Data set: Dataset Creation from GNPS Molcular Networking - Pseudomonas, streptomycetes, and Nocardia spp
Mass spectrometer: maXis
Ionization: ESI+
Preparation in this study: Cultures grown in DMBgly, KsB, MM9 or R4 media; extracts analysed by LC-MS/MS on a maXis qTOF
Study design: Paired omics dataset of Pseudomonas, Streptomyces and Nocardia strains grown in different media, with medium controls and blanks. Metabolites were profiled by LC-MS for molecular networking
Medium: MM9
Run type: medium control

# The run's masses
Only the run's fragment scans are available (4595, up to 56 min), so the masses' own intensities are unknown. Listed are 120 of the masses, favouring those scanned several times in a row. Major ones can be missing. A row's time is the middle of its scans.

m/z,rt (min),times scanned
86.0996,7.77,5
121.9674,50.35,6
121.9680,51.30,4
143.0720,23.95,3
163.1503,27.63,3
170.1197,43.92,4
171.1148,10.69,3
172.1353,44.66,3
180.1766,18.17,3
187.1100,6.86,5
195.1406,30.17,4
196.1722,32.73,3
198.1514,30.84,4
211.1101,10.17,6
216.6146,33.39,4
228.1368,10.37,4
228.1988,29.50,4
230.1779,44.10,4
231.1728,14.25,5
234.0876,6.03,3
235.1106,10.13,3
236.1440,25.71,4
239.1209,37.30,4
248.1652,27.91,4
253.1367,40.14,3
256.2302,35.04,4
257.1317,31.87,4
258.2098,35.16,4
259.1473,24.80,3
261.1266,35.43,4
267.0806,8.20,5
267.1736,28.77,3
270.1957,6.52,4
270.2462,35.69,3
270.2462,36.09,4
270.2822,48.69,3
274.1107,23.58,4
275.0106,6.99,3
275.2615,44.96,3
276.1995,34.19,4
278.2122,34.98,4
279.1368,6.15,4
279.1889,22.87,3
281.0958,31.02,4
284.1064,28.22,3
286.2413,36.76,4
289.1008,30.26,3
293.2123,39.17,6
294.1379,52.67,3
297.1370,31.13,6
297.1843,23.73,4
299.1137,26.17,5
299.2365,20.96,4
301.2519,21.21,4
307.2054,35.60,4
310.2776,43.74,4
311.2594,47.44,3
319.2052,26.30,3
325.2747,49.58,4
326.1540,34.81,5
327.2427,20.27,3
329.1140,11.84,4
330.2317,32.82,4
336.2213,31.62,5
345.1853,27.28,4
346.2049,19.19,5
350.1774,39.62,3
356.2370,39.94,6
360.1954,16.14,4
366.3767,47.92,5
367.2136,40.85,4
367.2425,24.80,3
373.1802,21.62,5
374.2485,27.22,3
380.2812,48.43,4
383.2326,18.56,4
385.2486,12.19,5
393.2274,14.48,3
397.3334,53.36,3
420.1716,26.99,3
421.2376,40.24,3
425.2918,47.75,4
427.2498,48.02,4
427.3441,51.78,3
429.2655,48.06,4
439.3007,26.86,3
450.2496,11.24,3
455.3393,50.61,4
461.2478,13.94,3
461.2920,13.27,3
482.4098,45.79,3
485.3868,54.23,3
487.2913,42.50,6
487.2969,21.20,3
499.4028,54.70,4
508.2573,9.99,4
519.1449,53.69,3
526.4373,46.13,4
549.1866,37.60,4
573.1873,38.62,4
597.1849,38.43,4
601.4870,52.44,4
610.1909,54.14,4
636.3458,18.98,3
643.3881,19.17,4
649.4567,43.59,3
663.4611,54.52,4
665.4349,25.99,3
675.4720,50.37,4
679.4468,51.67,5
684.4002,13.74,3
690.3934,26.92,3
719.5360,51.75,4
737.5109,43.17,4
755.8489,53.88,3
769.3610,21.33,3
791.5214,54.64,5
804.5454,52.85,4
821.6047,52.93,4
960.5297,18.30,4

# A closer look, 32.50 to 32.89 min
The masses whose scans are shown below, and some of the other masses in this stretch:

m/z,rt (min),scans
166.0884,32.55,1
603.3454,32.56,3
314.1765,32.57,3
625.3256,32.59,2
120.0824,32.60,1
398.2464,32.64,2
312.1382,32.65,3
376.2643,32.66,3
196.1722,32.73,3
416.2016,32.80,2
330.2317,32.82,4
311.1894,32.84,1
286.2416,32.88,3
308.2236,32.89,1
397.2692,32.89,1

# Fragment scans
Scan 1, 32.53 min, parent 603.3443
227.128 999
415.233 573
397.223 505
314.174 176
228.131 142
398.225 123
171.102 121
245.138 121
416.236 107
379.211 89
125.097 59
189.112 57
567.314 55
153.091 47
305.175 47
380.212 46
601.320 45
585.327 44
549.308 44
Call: Best ion formula, uncertain: C30H51O12+.
Annotated peaks: 125.097 C8H13O+ | 153.091 C9H13O2+ | 171.102 C9H15O3+ | 189.112 C9H17O4+ | 227.128 C12H19O4+ | 245.138 C12H21O5+ | 305.175 C18H25O4+ | 314.174 C16H26O6+• | 379.211 C21H31O6+ | 397.223 C21H33O7+ | 415.233 C21H35O8+ | 549.308 C30H45O9+ | 585.327 C30H49O11+

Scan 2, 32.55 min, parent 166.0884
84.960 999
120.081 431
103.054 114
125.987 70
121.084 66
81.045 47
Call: C9H12NO2+; most likely C9H11NO2 as [M+H]+. No structure assigned. Some main peaks are unassigned, so the spectrum may be mixed.

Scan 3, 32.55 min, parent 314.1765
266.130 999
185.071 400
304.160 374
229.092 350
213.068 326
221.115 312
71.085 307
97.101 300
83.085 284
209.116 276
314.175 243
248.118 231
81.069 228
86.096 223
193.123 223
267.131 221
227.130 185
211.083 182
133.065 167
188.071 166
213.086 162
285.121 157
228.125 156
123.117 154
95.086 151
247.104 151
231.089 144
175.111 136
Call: Best ion formula, uncertain: C17H25NNaO3+. The call may need more than this one scan.

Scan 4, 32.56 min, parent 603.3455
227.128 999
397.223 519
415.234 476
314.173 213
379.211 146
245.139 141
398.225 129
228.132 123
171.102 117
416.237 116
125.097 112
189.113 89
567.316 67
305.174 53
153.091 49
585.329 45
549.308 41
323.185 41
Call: Best ion formula, uncertain: C30H51O12+.
Annotated peaks: 125.097 C8H13O+ | 153.091 C9H13O2+ | 171.102 C9H15O3+ | 189.113 C9H17O4+ | 227.128 C12H19O4+ | 245.139 C12H21O5+ | 305.174 C18H25O4+ | 314.173 C16H26O6+• | 323.185 C18H27O5+ | 379.211 C21H31O6+ | 397.223 C21H33O7+ | 415.234 C21H35O8+ | 549.308 C30H45O9+ | 567.316 C30H47O10+ | 585.329 C30H49O11+

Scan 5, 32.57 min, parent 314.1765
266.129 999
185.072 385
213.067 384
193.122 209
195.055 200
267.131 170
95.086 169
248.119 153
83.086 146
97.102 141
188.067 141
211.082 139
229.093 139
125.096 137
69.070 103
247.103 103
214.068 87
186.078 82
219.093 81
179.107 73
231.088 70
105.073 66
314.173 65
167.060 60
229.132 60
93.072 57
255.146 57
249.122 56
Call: Fragments with one fitting formula: 125.096 C8H13O+, 97.102 C7H13+, 95.086 C7H11+, 83.086 C6H11+, 69.070 C5H9+. No confident formula. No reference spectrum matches.

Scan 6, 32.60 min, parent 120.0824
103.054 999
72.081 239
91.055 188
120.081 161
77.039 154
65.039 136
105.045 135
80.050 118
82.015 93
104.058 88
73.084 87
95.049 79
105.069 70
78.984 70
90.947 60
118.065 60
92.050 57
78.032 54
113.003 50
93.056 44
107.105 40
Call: The ion is C8H10N+. Estimated probability 0.91.
Annotated peaks: 65.039 C5H5+ | 77.039 C6H5+ | 80.050 C5H6N+ | 91.055 C7H7+ | 92.050 C6H6N+ | 103.054 C8H7+ | 120.081 C8H10N+ precursor

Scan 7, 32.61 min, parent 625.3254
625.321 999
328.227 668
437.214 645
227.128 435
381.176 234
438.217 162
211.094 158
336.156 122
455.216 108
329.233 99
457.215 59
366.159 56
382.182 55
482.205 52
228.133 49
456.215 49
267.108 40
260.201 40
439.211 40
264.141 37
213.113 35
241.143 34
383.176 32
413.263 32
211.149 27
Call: The ion is C30H50NaO12+. A better scan would help confirm this. Estimated probability 0.96.
Annotated peaks: 211.094 C9H16NaO4+ | 211.149 C16H19+ | 213.113 C11H17O4+ | 227.128 C12H19O4+ | 241.143 C13H21O4+ | 267.108 C10H19O8+ | 381.176 C16H29O10+ | 437.214 C21H34NaO8+ | 625.321 C30H50NaO12+ precursor

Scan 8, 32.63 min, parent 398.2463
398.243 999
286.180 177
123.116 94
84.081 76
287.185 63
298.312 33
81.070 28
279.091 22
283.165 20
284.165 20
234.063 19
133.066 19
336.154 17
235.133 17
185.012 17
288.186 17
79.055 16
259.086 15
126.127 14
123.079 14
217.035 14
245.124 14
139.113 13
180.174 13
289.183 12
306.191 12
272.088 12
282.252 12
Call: Tentatively CC(C)(C)C(=O)Nc1cc(NC(=O)C(C)(C)C)cc(NC(=O)C(C)(C)C)c1 (C21H33N3O3, [M+Na]+). Another ion of the same compound would help confirm this. Estimated probability 0.60.
Annotated peaks: 79.055 C6H7+ | 81.070 C6H9+ | 84.081 C5H10N+ | 126.127 C8H16N+ | 180.174 C12H22N+ | 235.133 C14H19O3+ | 284.165 C18H22NO2+ | 286.180 C18H24NO2+ | 398.243 C21H33N3NaO3+ precursor

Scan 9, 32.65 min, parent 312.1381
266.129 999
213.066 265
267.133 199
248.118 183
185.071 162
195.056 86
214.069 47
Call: Tentatively CC(C)C(NC(=O)c1cc2c(cn1)[nH]c1ccccc12)C(=O)O (C17H17N3O3, [M+H]+). Estimated probability 0.55.
Annotated peaks: 185.071 C11H9N2O+ | 195.056 C12H7N2O+ | 213.066 C12H9N2O2+ | 248.118 C16H14N3+ | 266.129 C16H16N3O+
Chance of each structure for C17H17N3O3 [M+H]+: CC(C)C(NC(=O)c1cc2c(cn1)[nH]c1ccccc12)C(=O)O, p=0.55 | CC(C)C(NC(=O)c1nccc2c1[nH]c1ccccc12)C(=O)O (in silico), p=0.05 | other, p=0.40

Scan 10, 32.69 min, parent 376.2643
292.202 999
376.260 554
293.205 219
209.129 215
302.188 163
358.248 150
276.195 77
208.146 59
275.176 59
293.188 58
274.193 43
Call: Comes out with scan 8, and together they fit one molecule, C21H33N3O3, as [M+Na]+ there and [M+H]+ here. Tentatively CC(C)(C)C(=O)Nc1cc(NC(=O)C(C)(C)C)cc(NC(=O)C(C)(C)C)c1 (C21H33N3O3, [M+H]+). Estimated probability 0.65.
Annotated peaks: 209.129 C11H17N2O2+ | 275.176 C16H23N2O2+ | 276.195 C17H26NO2+ | 292.202 C16H26N3O2+ | 358.248 C21H32N3O2+ | 376.260 C21H34N3O3+ precursor
Chance of each structure for C21H33N3O3 [M+H]+: CC(C)(C)C(=O)Nc1cc(NC(=O)C(C)(C)C)cc(NC(=O)C(C)(C)C)c1, p=0.65 | CC(C)CC(=O)Nc1cc(NC(=O)C(C)(C)C)cc(NC(=O)C(C)(C)C)c1, p=0.04 | other, p=0.31

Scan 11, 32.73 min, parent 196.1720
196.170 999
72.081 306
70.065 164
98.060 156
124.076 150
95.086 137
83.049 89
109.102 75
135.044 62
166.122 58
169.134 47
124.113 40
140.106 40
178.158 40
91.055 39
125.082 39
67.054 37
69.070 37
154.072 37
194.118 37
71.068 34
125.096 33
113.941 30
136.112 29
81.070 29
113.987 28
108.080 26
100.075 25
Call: Best ion formula, uncertain: C12H22NO+. Estimated probability 0.63.
Annotated peaks: 67.054 C5H7+ | 69.070 C5H9+ | 70.065 C4H8N+ | 72.081 C4H10N+ | 81.070 C6H9+ | 83.049 C5H7O+ | 91.055 C7H7+ | 95.086 C7H11+ | 98.060 C5H8NO+ | 100.075 C5H10NO+ | 108.080 C7H10N+ | 109.102 C8H13+ | 124.076 C7H10NO+ | 124.113 C8H14N+ | 125.096 C8H13O+ | 136.112 C9H14N+ | 140.106 C8H14NO+ | 166.122 C10H16NO+ | 196.170 C12H22NO+ precursor

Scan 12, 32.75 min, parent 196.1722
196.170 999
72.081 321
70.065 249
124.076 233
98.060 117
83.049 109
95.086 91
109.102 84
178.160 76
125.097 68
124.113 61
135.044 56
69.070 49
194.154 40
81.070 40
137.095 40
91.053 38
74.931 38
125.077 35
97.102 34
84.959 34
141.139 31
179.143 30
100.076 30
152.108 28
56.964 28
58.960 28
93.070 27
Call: Best ion formula, uncertain: C12H22NO+. Estimated probability 0.63.
Annotated peaks: 69.070 C5H9+ | 70.065 C4H8N+ | 72.081 C4H10N+ | 81.070 C6H9+ | 83.049 C5H7O+ | 93.070 C7H9+ | 95.086 C7H11+ | 97.102 C7H13+ | 98.060 C5H8NO+ | 100.076 C5H10NO+ | 109.102 C8H13+ | 124.076 C7H10NO+ | 124.113 C8H14N+ | 125.097 C8H13O+ | 137.095 C9H13O+ | 152.108 C9H14NO+ | 179.143 C12H19O+ | 196.170 C12H22NO+ precursor

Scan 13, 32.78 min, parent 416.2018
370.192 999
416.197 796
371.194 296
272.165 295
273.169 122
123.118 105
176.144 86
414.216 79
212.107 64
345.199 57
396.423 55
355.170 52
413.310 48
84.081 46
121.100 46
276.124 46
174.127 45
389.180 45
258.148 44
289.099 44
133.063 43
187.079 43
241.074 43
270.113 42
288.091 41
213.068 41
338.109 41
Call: Mass differences fit CH2O2 to 370.192. Candidate ion formulas, none certain: C22H27FN3O4+ 0.21. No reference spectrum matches.

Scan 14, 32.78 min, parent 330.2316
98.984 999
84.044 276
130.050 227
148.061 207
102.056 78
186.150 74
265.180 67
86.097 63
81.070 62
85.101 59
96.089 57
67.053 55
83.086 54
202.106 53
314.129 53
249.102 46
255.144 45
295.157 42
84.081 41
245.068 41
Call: The ion is C17H32NO5+. A better scan would help confirm this. Some main peaks are unassigned, so the spectrum may be mixed.

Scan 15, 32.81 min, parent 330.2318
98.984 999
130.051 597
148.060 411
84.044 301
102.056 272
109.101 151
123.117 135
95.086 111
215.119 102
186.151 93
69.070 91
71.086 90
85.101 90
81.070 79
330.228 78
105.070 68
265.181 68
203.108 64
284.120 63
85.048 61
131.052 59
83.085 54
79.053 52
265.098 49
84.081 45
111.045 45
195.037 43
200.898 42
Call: The ion is C17H32NO5+. Estimated probability 0.99.
Annotated peaks: 69.070 C5H9+ | 71.086 C5H11+ | 79.053 C6H7+ | 81.070 C6H9+ | 83.085 C6H11+ | 84.044 C4H6NO+ | 84.081 C5H10N+ | 85.101 C6H13+ | 95.086 C7H11+ | 102.056 C4H8NO2+ | 105.070 C8H9+ | 109.101 C8H13+ | 111.045 C6H7O2+ | 123.117 C9H15+ | 130.051 C5H8NO3+ | 148.060 C5H10NO4+ | 265.181 C16H25O3+ | 330.228 C17H32NO5+ precursor

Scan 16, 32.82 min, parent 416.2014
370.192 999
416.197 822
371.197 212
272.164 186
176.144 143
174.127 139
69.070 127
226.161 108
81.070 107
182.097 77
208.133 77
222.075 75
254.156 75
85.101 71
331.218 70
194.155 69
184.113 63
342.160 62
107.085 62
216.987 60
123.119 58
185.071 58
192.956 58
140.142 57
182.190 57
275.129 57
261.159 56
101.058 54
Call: Best ion formula, uncertain: C25H26N3O3+. Estimated probability 0.59.
Annotated peaks: 69.070 C5H9+ | 81.070 C6H9+ | 85.101 C6H13+ | 107.085 C8H11+ | 176.144 C12H18N+ | 182.097 C13H12N+ | 184.113 C13H14N+ | 185.071 C11H9N2O+ | 208.133 C12H18NO2+ | 272.164 C17H22NO2+ | 342.160 C22H20N3O+ | 370.192 C24H24N3O+ | 416.197 C25H26N3O3+ precursor

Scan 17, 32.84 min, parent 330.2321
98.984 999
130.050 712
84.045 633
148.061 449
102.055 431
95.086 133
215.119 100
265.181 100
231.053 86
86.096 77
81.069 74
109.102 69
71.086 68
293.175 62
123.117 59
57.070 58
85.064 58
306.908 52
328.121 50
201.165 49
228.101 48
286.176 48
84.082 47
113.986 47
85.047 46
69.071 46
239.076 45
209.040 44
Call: The ion is C17H32NO5+. Estimated probability 0.99. Class: Carboxylic acids and derivatives.
Annotated peaks: 57.070 C4H9+ | 69.071 C5H9+ | 71.086 C5H11+ | 81.069 C6H9+ | 84.045 C4H6NO+ | 84.082 C5H10N+ | 86.096 C5H12N+ | 95.086 C7H11+ | 102.055 C4H8NO2+ | 109.102 C8H13+ | 123.117 C9H15+ | 130.050 C5H8NO3+ | 148.061 C5H10NO4+ | 201.165 C15H21+

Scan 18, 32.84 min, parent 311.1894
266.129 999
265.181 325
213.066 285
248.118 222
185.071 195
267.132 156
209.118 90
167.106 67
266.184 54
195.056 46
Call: Mass differences fit C2H7N to 266.129, CH2O2 to 265.181. No confident formula. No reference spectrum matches.

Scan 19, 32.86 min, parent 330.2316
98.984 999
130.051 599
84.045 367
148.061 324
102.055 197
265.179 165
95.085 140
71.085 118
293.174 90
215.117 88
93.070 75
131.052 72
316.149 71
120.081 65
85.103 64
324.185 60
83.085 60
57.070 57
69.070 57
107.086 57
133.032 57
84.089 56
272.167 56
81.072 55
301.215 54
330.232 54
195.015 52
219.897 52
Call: The ion is C17H32NO5+. Estimated probability 0.95. Class: Carboxylic acids and derivatives.
Annotated peaks: 57.070 C4H9+ | 69.070 C5H9+ | 71.085 C5H11+ | 83.085 C6H11+ | 84.045 C4H6NO+ | 93.070 C7H9+ | 95.085 C7H11+ | 102.055 C4H8NO2+ | 107.086 C8H11+ | 120.081 C8H10N+ | 130.051 C5H8NO3+ | 148.061 C5H10NO4+ | 265.179 C16H25O3+ | 330.232 C17H32NO5+ precursor

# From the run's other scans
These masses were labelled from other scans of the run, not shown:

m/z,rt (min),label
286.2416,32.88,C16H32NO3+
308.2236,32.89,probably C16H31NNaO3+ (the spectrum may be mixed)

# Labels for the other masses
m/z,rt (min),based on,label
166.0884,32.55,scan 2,probably C9H11NO2 [M+H]+ (the spectrum may be mixed)
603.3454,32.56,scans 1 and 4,tentatively C30H51O12+
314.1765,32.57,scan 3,tentatively C17H25NNaO3+
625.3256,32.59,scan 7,probably C30H50NaO12+
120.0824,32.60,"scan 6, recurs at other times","C8H10N+ (perhaps background, or a peak's tail)"
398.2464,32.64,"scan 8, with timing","probably [M+Na]+ of the molecule that gives 376.2643 (C21H33N3O3), usually a lab contaminant"
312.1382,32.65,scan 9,"tentatively CC(C)C(NC(=O)c1cc2c(cn1)[nH]c1ccccc12)C(=O)O, C17H17N3O3 [M+H]+"
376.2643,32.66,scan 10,"tentatively CC(C)(C)C(=O)Nc1cc(NC(=O)C(C)(C)C)cc(NC(=O)C(C)(C)C)c1, C21H33N3O3 [M+H]+, usually a lab contaminant"
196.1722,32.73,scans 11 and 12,tentatively C12H22NO+
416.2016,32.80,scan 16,tentatively C25H26N3O3+
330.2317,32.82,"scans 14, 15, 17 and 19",probably C17H32NO5+ (the spectrum may be mixed)
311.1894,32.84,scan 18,unknown
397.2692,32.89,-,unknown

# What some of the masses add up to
- At 32.66 min, 2 masses probably come from one molecule, tentatively CC(C)(C)C(=O)Nc1cc(NC(=O)C(C)(C)C)cc(NC(=O)C(C)(C)C)c1 (C21H33N3O3), usually a lab contaminant: 376.2643 [M+H]+ and 398.2464 [M+Na]+.